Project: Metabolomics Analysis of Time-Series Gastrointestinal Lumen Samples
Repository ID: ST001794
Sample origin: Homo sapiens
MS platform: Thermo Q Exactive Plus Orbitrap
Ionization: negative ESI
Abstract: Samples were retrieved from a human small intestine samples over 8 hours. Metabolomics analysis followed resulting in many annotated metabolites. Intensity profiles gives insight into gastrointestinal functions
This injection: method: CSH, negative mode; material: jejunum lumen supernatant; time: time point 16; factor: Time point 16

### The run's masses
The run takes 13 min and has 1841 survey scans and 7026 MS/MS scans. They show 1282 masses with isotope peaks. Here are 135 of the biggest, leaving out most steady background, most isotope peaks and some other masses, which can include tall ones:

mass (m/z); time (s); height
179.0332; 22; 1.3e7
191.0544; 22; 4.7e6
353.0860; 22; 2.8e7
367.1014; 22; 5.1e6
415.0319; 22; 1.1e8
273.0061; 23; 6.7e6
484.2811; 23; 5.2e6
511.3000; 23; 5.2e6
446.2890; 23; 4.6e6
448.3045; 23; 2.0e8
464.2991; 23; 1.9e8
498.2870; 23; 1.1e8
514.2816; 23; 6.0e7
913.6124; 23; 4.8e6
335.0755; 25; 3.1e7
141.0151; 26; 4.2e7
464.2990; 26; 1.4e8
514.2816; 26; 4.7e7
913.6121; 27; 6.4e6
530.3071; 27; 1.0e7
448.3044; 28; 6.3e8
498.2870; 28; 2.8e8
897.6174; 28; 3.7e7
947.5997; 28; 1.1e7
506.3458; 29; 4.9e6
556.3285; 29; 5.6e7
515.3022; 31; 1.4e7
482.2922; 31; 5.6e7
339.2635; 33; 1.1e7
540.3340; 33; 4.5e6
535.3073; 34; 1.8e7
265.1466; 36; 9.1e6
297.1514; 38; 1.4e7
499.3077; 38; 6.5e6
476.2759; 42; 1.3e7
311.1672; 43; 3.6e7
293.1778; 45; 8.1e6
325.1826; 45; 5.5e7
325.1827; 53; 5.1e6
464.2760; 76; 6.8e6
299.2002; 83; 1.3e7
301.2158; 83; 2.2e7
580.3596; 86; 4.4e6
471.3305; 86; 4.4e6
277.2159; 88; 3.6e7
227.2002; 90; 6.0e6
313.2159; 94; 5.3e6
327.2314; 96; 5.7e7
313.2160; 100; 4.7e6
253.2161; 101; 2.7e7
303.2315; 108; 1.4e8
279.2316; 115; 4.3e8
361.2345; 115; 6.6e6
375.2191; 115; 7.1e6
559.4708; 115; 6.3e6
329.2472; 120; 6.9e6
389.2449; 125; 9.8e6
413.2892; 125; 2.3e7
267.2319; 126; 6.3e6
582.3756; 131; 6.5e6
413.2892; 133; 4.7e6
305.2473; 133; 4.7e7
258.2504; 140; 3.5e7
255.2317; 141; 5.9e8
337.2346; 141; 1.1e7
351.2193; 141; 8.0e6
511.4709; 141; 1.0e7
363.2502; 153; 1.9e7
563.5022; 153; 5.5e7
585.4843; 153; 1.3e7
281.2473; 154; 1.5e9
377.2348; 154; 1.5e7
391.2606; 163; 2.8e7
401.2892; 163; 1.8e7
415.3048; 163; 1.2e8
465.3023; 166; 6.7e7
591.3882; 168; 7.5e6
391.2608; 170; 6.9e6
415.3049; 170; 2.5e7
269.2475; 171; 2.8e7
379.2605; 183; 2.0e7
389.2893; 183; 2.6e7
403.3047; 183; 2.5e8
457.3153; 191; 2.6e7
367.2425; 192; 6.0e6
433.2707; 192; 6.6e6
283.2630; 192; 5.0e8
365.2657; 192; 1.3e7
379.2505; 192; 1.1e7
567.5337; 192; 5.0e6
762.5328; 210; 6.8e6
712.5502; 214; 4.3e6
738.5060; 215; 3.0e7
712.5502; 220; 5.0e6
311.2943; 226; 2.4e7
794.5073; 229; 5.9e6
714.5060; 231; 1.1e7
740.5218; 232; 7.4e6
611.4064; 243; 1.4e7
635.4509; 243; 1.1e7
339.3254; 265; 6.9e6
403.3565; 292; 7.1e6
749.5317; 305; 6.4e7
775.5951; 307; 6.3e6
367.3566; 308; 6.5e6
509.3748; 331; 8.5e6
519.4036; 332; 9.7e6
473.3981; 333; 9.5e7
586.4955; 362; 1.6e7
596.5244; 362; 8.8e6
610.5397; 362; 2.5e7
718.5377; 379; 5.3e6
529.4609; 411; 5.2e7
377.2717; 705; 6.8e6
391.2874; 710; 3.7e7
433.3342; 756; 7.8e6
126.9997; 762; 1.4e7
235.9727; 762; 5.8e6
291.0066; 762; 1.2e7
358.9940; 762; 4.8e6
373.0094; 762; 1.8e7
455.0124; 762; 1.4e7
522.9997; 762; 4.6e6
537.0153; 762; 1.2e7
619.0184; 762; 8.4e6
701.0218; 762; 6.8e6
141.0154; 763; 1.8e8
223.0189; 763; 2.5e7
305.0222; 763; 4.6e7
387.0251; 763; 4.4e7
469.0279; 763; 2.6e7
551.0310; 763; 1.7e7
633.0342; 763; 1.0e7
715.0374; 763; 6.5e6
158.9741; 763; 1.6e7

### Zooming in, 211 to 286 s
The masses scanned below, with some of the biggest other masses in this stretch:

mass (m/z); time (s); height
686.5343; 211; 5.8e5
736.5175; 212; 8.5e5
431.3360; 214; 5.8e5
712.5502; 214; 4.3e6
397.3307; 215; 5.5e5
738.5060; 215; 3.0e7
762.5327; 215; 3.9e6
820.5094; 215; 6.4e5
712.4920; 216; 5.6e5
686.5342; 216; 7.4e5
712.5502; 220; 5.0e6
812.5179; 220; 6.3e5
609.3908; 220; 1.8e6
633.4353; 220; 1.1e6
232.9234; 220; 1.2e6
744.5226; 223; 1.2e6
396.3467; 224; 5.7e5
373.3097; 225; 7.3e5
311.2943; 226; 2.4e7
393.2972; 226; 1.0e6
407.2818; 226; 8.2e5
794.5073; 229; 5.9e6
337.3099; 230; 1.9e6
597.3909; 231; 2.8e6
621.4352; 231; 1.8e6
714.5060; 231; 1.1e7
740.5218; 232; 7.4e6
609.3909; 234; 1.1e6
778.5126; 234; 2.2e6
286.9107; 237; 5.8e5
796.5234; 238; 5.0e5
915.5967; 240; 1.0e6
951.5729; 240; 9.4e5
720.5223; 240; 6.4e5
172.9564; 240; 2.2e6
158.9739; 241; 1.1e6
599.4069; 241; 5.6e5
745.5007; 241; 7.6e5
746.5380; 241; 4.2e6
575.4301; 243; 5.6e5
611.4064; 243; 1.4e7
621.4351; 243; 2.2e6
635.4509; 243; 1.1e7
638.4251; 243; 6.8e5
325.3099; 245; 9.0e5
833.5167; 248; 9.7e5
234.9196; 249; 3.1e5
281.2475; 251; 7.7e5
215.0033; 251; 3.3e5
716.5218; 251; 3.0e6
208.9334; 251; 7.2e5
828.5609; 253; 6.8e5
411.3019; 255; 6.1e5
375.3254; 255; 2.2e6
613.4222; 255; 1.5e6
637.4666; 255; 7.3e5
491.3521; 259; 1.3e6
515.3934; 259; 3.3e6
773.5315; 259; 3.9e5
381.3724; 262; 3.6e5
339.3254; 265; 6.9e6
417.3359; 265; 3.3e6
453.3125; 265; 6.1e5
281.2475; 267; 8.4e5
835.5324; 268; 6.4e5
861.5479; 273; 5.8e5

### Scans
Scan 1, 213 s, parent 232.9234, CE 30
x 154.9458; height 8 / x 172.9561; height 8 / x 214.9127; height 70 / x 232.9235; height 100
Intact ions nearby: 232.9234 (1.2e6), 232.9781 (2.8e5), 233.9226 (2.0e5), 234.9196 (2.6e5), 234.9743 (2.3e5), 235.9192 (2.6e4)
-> Likely inorganic or metal-containing ion. Confidence 0.80.

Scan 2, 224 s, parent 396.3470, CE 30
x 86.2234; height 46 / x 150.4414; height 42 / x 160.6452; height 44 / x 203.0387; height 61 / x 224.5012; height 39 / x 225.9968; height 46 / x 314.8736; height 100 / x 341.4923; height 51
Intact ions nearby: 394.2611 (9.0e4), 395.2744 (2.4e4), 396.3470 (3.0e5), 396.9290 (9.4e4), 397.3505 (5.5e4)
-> Best ion formula, uncertain: C24H46NO3-. Much of the strong signal is not assigned to this ion.

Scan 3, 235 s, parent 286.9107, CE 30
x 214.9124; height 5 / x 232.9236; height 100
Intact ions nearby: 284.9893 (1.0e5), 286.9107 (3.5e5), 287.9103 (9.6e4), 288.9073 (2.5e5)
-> Likely inorganic or metal-containing ion. This scan alone may not settle the call. Confidence 0.78.

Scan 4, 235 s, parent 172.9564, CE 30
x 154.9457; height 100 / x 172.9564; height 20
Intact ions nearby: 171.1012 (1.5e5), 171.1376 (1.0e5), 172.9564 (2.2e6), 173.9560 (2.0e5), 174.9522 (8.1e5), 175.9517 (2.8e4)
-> Best ion formula, uncertain: C7H3Cl2O-. Possibly formed in the source. Confidence 0.83.

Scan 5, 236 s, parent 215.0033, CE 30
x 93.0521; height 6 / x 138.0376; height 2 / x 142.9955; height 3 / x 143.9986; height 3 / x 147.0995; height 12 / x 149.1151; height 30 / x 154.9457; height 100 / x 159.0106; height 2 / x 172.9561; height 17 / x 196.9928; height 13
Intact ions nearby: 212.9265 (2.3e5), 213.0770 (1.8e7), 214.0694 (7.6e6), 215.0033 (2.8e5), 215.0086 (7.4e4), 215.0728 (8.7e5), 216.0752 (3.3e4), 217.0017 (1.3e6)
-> No confident formula. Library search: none. The spectrum may be mixed.

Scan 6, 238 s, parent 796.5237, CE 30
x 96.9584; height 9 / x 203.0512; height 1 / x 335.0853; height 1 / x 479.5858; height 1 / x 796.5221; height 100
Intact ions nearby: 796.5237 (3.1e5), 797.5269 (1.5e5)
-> Best ion formula, uncertain: C40H78NO12S-.

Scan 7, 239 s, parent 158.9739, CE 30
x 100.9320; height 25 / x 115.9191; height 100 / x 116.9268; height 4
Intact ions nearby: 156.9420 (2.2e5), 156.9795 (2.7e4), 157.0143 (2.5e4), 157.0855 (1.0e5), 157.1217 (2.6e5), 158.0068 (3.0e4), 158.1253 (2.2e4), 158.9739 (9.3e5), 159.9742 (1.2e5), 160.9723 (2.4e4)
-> Likely inorganic or metal-containing ion. Confidence 0.80.

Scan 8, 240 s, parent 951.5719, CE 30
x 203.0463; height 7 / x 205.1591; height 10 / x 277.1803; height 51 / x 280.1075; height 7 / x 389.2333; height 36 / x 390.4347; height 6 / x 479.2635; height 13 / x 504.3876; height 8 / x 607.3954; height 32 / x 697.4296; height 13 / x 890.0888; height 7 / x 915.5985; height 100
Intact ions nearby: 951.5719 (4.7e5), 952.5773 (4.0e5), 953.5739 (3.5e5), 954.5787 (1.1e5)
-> Likely formula C56H84O10 ([M+Cl]-, ion C56H84ClO10-).

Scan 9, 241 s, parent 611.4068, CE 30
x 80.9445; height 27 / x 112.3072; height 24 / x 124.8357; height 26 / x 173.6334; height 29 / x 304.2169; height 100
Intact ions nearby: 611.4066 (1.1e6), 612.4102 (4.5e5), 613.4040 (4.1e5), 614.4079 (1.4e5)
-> Best ion formula, uncertain: C35H60ClO6-. This ion alone may not settle the call. Much of the strong signal is not assigned to this ion.

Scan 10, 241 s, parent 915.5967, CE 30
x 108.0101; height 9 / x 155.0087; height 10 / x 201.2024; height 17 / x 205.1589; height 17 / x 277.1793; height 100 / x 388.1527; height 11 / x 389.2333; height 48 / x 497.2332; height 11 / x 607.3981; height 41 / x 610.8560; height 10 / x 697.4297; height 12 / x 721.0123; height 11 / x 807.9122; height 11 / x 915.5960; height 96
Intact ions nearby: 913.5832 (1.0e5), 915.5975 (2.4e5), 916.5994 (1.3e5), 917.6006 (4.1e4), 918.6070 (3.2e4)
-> Appears at about the same time as scan 8, and together they fit one molecule, C56H84O10, as [M+Cl]- there and [M-H]- here. Tentatively CC(C)(C)c1cc(CCC(=O)OCC(CO)(COC(=O)CCc2cc(C(C)(C)C)c(O)c(C(C)(C)C)c2)COC(=O)CCc2cc(C(C)(C)C)c(O)c(C(C)(C)C)c2)cc(C(C)(C)C)c1O (C56H84O10, [M-H]-). This scan alone may not settle the call. Confidence 0.57.
Fragment ions: 205.1589 C14H21O-; 277.1793 C17H25O3-; 607.3981 C38H55O6-; 697.4297 C41H61O9-; 915.5960 C56H83O10- (precursor)
Possible structures for C56H84O10 [M-H]- (probability): CC(C)(C)c1cc(CCC(=O)OCC(CO)(COC(=O)CCc2cc(C(C)(C)C)c(O)c(C(C)(C)C)c2)COC(=O)CCc2cc(C(C)(C)C)c(O)c(C(C)(C)C)c2)cc(C(C)(C)C)c1O (0.57); none of these (0.43)

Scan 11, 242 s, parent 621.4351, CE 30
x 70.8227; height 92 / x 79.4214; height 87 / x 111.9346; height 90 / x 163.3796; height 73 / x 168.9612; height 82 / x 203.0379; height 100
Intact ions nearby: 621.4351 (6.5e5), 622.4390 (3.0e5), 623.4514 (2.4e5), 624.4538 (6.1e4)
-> Elutes with scan 9, and together they fit one molecule, C35H60O6, as [M+Cl]- there and [M+HCOO]- here. So this ion is probably C36H61O8-.

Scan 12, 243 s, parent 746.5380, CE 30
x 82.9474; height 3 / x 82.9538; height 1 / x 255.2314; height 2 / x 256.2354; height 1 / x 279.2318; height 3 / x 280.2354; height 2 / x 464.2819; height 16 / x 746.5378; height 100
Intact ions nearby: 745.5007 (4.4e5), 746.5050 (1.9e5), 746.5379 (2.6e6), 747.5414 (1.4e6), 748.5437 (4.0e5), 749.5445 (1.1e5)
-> Likely CCCCCCCCC=CCCCCCCCC(=O)OC1CCC2(C)C(CCC3C2CCC2(C)C(C(C)CCC(=O)NCCS(=O)(=O)O)CCC32)C1 or a close isomer (C44H77NO6S, [M-H]-). Confidence 0.72.
Fragment ions: 255.2314 C16H31O2-; 279.2318 C18H31O2-; 464.2819 C26H42NO4S-; 746.5378 C44H76NO6S- (precursor)

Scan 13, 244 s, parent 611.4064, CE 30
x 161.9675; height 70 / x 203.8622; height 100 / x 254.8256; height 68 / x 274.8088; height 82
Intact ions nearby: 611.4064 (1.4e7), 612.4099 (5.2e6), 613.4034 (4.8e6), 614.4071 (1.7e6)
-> Composition C35H60ClO6-; not identified further. This ion alone may not settle the call. Much of the strong signal is not assigned to this ion.

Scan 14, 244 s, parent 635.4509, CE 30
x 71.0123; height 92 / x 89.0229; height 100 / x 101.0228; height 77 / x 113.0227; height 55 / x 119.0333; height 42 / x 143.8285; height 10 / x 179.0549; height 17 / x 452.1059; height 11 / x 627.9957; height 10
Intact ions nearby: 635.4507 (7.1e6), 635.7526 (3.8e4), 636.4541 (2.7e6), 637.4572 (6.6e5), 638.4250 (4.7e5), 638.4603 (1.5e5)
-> Appears at about the same time as scan 9, and the two masses fit one molecule, C35H60O6, as [M+Cl]- there and [M+CH3COO]- here. That would make the ion C37H63O8-.

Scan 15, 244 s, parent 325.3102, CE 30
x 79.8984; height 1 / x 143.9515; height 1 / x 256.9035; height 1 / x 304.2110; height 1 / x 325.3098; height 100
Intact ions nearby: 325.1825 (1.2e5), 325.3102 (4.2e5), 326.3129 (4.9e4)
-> Best ion formula, uncertain: C21H41O2-.

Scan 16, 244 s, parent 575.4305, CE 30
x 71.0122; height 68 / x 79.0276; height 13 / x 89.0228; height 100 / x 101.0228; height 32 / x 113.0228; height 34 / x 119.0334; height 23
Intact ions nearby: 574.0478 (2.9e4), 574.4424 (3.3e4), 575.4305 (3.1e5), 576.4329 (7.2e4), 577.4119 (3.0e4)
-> Appears at about the same time as scan 9, and together they fit one molecule, C35H60O6, as [M+Cl]- there and [M-H]- here. So this ion is probably C35H59O6-.

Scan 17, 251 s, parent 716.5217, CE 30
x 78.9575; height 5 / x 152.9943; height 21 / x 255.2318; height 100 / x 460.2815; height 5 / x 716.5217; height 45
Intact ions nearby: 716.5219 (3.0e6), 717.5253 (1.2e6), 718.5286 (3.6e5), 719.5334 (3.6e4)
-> Likely formula C39H76NO8P ([M-H]-, ion C39H75NO8P-). Confidence 0.99.
Fragment ions: 152.9943 C3H6O5P-; 255.2318 C16H31O2-; 460.2815 C23H43NO6P-; 716.5217 C39H75NO8P- (precursor)

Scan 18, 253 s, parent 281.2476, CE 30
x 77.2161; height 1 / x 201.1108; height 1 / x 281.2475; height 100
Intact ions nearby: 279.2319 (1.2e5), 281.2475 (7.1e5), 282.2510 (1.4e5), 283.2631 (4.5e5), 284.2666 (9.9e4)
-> Composition C18H33O2-; not identified further. This scan alone may not settle the call.

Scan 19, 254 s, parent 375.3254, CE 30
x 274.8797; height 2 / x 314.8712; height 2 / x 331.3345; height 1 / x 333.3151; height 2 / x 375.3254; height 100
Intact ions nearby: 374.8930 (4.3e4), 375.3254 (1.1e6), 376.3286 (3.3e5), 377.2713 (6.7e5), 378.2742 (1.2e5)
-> Likely formula C25H44O2 ([M-H]-, ion C25H43O2-).

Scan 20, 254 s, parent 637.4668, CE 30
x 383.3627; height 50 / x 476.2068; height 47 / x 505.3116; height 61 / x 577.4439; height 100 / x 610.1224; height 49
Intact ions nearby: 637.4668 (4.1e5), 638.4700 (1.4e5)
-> Composition C37H65O8-; not identified further. Much of the strong signal is not assigned to this ion.

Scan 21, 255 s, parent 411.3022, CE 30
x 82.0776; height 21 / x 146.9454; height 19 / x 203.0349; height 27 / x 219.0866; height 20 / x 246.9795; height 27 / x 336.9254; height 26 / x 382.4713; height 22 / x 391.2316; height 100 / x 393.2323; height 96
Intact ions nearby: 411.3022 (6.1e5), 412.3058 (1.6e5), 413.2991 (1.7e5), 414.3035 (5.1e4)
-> Comes out with scan 19, and the two masses fit one molecule, C25H44O2, as [M-H]- there and [M+Cl]- here. The ion is then C25H44ClO2-.

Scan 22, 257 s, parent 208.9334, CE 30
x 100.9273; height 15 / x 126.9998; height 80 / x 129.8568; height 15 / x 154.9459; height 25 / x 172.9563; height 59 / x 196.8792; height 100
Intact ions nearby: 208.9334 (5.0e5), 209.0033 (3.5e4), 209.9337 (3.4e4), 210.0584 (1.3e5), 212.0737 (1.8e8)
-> Best ion formula, uncertain: C7H4Cl3O-. This scan alone may not settle the call. Much of the strong signal is not assigned to this ion.

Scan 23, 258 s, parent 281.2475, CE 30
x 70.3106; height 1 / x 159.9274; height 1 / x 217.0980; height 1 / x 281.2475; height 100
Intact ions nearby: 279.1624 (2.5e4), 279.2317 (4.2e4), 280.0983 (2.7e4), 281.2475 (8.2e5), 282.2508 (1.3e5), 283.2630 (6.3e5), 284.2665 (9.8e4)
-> Best ion formula, uncertain: C18H33O2-. This scan alone may not settle the call.

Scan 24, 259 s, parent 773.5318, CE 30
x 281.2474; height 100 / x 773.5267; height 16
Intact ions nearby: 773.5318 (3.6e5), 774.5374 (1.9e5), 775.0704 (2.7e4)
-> Likely formula C42H79O10P ([M-H]-, ion C42H78O10P-). Confidence 0.78.
Fragment ions: 281.2474 C18H33O2-; 773.5267 C42H78O10P- (precursor)

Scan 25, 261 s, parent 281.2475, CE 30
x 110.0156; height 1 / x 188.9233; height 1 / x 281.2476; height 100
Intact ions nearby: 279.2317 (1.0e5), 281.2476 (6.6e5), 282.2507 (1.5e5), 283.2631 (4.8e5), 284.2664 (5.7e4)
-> Composition C18H33O2-; not identified further. This scan alone may not settle the call.

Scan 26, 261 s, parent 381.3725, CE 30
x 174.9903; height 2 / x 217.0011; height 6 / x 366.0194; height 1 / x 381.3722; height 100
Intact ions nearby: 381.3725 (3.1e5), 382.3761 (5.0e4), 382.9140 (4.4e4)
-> Best ion formula, uncertain: C25H49O2-.

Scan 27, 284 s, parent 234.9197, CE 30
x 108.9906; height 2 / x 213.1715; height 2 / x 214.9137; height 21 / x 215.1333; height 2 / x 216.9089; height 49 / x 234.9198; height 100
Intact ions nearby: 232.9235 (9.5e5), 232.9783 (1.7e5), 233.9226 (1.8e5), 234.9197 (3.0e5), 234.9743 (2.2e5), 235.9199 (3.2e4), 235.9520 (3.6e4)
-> Likely inorganic or metal-containing ion. This scan alone may not settle the call. Confidence 0.78.

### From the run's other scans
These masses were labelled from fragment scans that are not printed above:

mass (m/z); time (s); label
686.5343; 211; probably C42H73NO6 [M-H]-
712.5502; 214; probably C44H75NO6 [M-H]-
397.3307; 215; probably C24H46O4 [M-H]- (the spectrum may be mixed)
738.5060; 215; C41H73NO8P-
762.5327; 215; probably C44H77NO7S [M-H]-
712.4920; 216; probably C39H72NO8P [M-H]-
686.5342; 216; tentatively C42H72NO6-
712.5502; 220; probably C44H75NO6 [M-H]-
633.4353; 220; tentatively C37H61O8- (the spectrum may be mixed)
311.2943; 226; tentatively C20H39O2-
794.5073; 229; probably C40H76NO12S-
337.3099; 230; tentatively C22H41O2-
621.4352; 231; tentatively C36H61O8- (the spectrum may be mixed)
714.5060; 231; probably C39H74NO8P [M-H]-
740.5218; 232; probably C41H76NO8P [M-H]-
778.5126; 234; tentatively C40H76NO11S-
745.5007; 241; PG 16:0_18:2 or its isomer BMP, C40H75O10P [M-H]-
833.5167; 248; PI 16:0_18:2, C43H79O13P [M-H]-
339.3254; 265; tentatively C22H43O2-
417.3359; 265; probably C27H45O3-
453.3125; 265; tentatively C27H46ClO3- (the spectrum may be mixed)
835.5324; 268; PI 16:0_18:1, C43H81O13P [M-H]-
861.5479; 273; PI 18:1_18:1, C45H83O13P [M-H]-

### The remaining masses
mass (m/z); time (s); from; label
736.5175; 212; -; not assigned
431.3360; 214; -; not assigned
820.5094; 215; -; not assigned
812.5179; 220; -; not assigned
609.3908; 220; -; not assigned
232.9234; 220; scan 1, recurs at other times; probably an inorganic or metal-containing ion (perhaps background, or a peak's tail)
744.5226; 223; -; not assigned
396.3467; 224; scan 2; tentatively C24H46NO3- (the spectrum may be mixed)
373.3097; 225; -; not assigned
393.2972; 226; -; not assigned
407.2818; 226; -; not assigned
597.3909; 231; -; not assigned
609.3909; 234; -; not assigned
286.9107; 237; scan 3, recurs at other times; probably an inorganic or metal-containing ion (perhaps background, or a peak's tail)
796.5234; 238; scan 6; tentatively C40H78NO12S-
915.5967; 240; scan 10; tentatively CC(C)(C)c1cc(CCC(=O)OCC(CO)(COC(=O)CCc2cc(C(C)(C)C)c(O)c(C(C)(C)C)c2)COC(=O)CCc2cc(C(C)(C)C)c(O)c(C(C)(C)C)c2)cc(C(C)(C)C)c1O, C56H84O10 [M-H]-, usually a lab contaminant
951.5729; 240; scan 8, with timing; probably [M+Cl]- of the molecule that gives 915.5967 (C56H84O10), usually a lab contaminant
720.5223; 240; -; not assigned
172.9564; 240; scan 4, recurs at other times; tentatively C7H3Cl2O- (perhaps background, or a peak's tail)
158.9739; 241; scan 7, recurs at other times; probably an inorganic or metal-containing ion (perhaps background, or a peak's tail)
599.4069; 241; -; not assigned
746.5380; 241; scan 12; likely CCCCCCCCC=CCCCCCCCC(=O)OC1CCC2(C)C(CCC3C2CCC2(C)C(C(C)CCC(=O)NCCS(=O)(=O)O)CCC32)C1 or an isomer, C44H77NO6S [M-H]-
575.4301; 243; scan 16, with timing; probably [M-H]- of the molecule that gives 611.4064 (tentatively C35H60O6)
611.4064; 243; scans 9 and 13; tentatively C35H60ClO6- (the spectrum may be mixed), which with 575.4301, 621.4351, 635.4509 and 638.4251 fits [M+Cl]- of C35H60O6
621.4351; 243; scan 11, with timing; probably [M+HCOO]- of the molecule that gives 611.4064 (tentatively C35H60O6)
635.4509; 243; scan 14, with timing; probably [M+CH3COO]- of the molecule that gives 611.4064 (tentatively C35H60O6)
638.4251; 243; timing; probably [M+NO3]- of the molecule that gives 611.4064 (tentatively C35H60O6)
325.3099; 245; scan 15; tentatively C21H41O2-
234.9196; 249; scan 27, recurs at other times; probably an inorganic or metal-containing ion (perhaps background, or a peak's tail)
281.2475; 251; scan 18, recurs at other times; probably C18H33O2- (perhaps background, or a peak's tail)
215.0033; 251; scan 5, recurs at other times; not assigned (perhaps background, or a peak's tail)
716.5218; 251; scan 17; probably C39H76NO8P [M-H]-
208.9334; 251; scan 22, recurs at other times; tentatively C7H4Cl3O- (the spectrum may be mixed) (perhaps background, or a peak's tail)
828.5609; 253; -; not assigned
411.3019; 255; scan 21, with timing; probably [M+Cl]- of the molecule that gives 375.3254 (C25H44O2)
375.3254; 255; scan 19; probably C25H44O2 [M-H]-
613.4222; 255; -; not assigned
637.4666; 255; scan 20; probably C37H65O8- (the spectrum may be mixed)
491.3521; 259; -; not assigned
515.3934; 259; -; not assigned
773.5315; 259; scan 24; probably C42H79O10P [M-H]-
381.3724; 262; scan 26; tentatively C25H49O2-
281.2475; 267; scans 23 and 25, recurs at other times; tentatively C18H33O2- (perhaps background, or a peak's tail)

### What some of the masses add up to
- At 240 s, 2 masses probably come from one molecule, tentatively CC(C)(C)c1cc(CCC(=O)OCC(CO)(COC(=O)CCc2cc(C(C)(C)C)c(O)c(C(C)(C)C)c2)COC(=O)CCc2cc(C(C)(C)C)c(O)c(C(C)(C)C)c2)cc(C(C)(C)C)c1O (C56H84O10), usually a lab contaminant: 915.5967 [M-H]- and 951.5729 [M+Cl]-.
- At 243 s, 5 masses probably come from one molecule, C35H60O6: 611.4064 [M+Cl]-, 575.4301 [M-H]-, 621.4351 [M+HCOO]-, 635.4509 [M+CH3COO]- and 638.4251 [M+NO3]-.
- At 255 s, 2 masses probably come from one molecule, C25H44O2: 375.3254 [M-H]- and 411.3019 [M+Cl]-.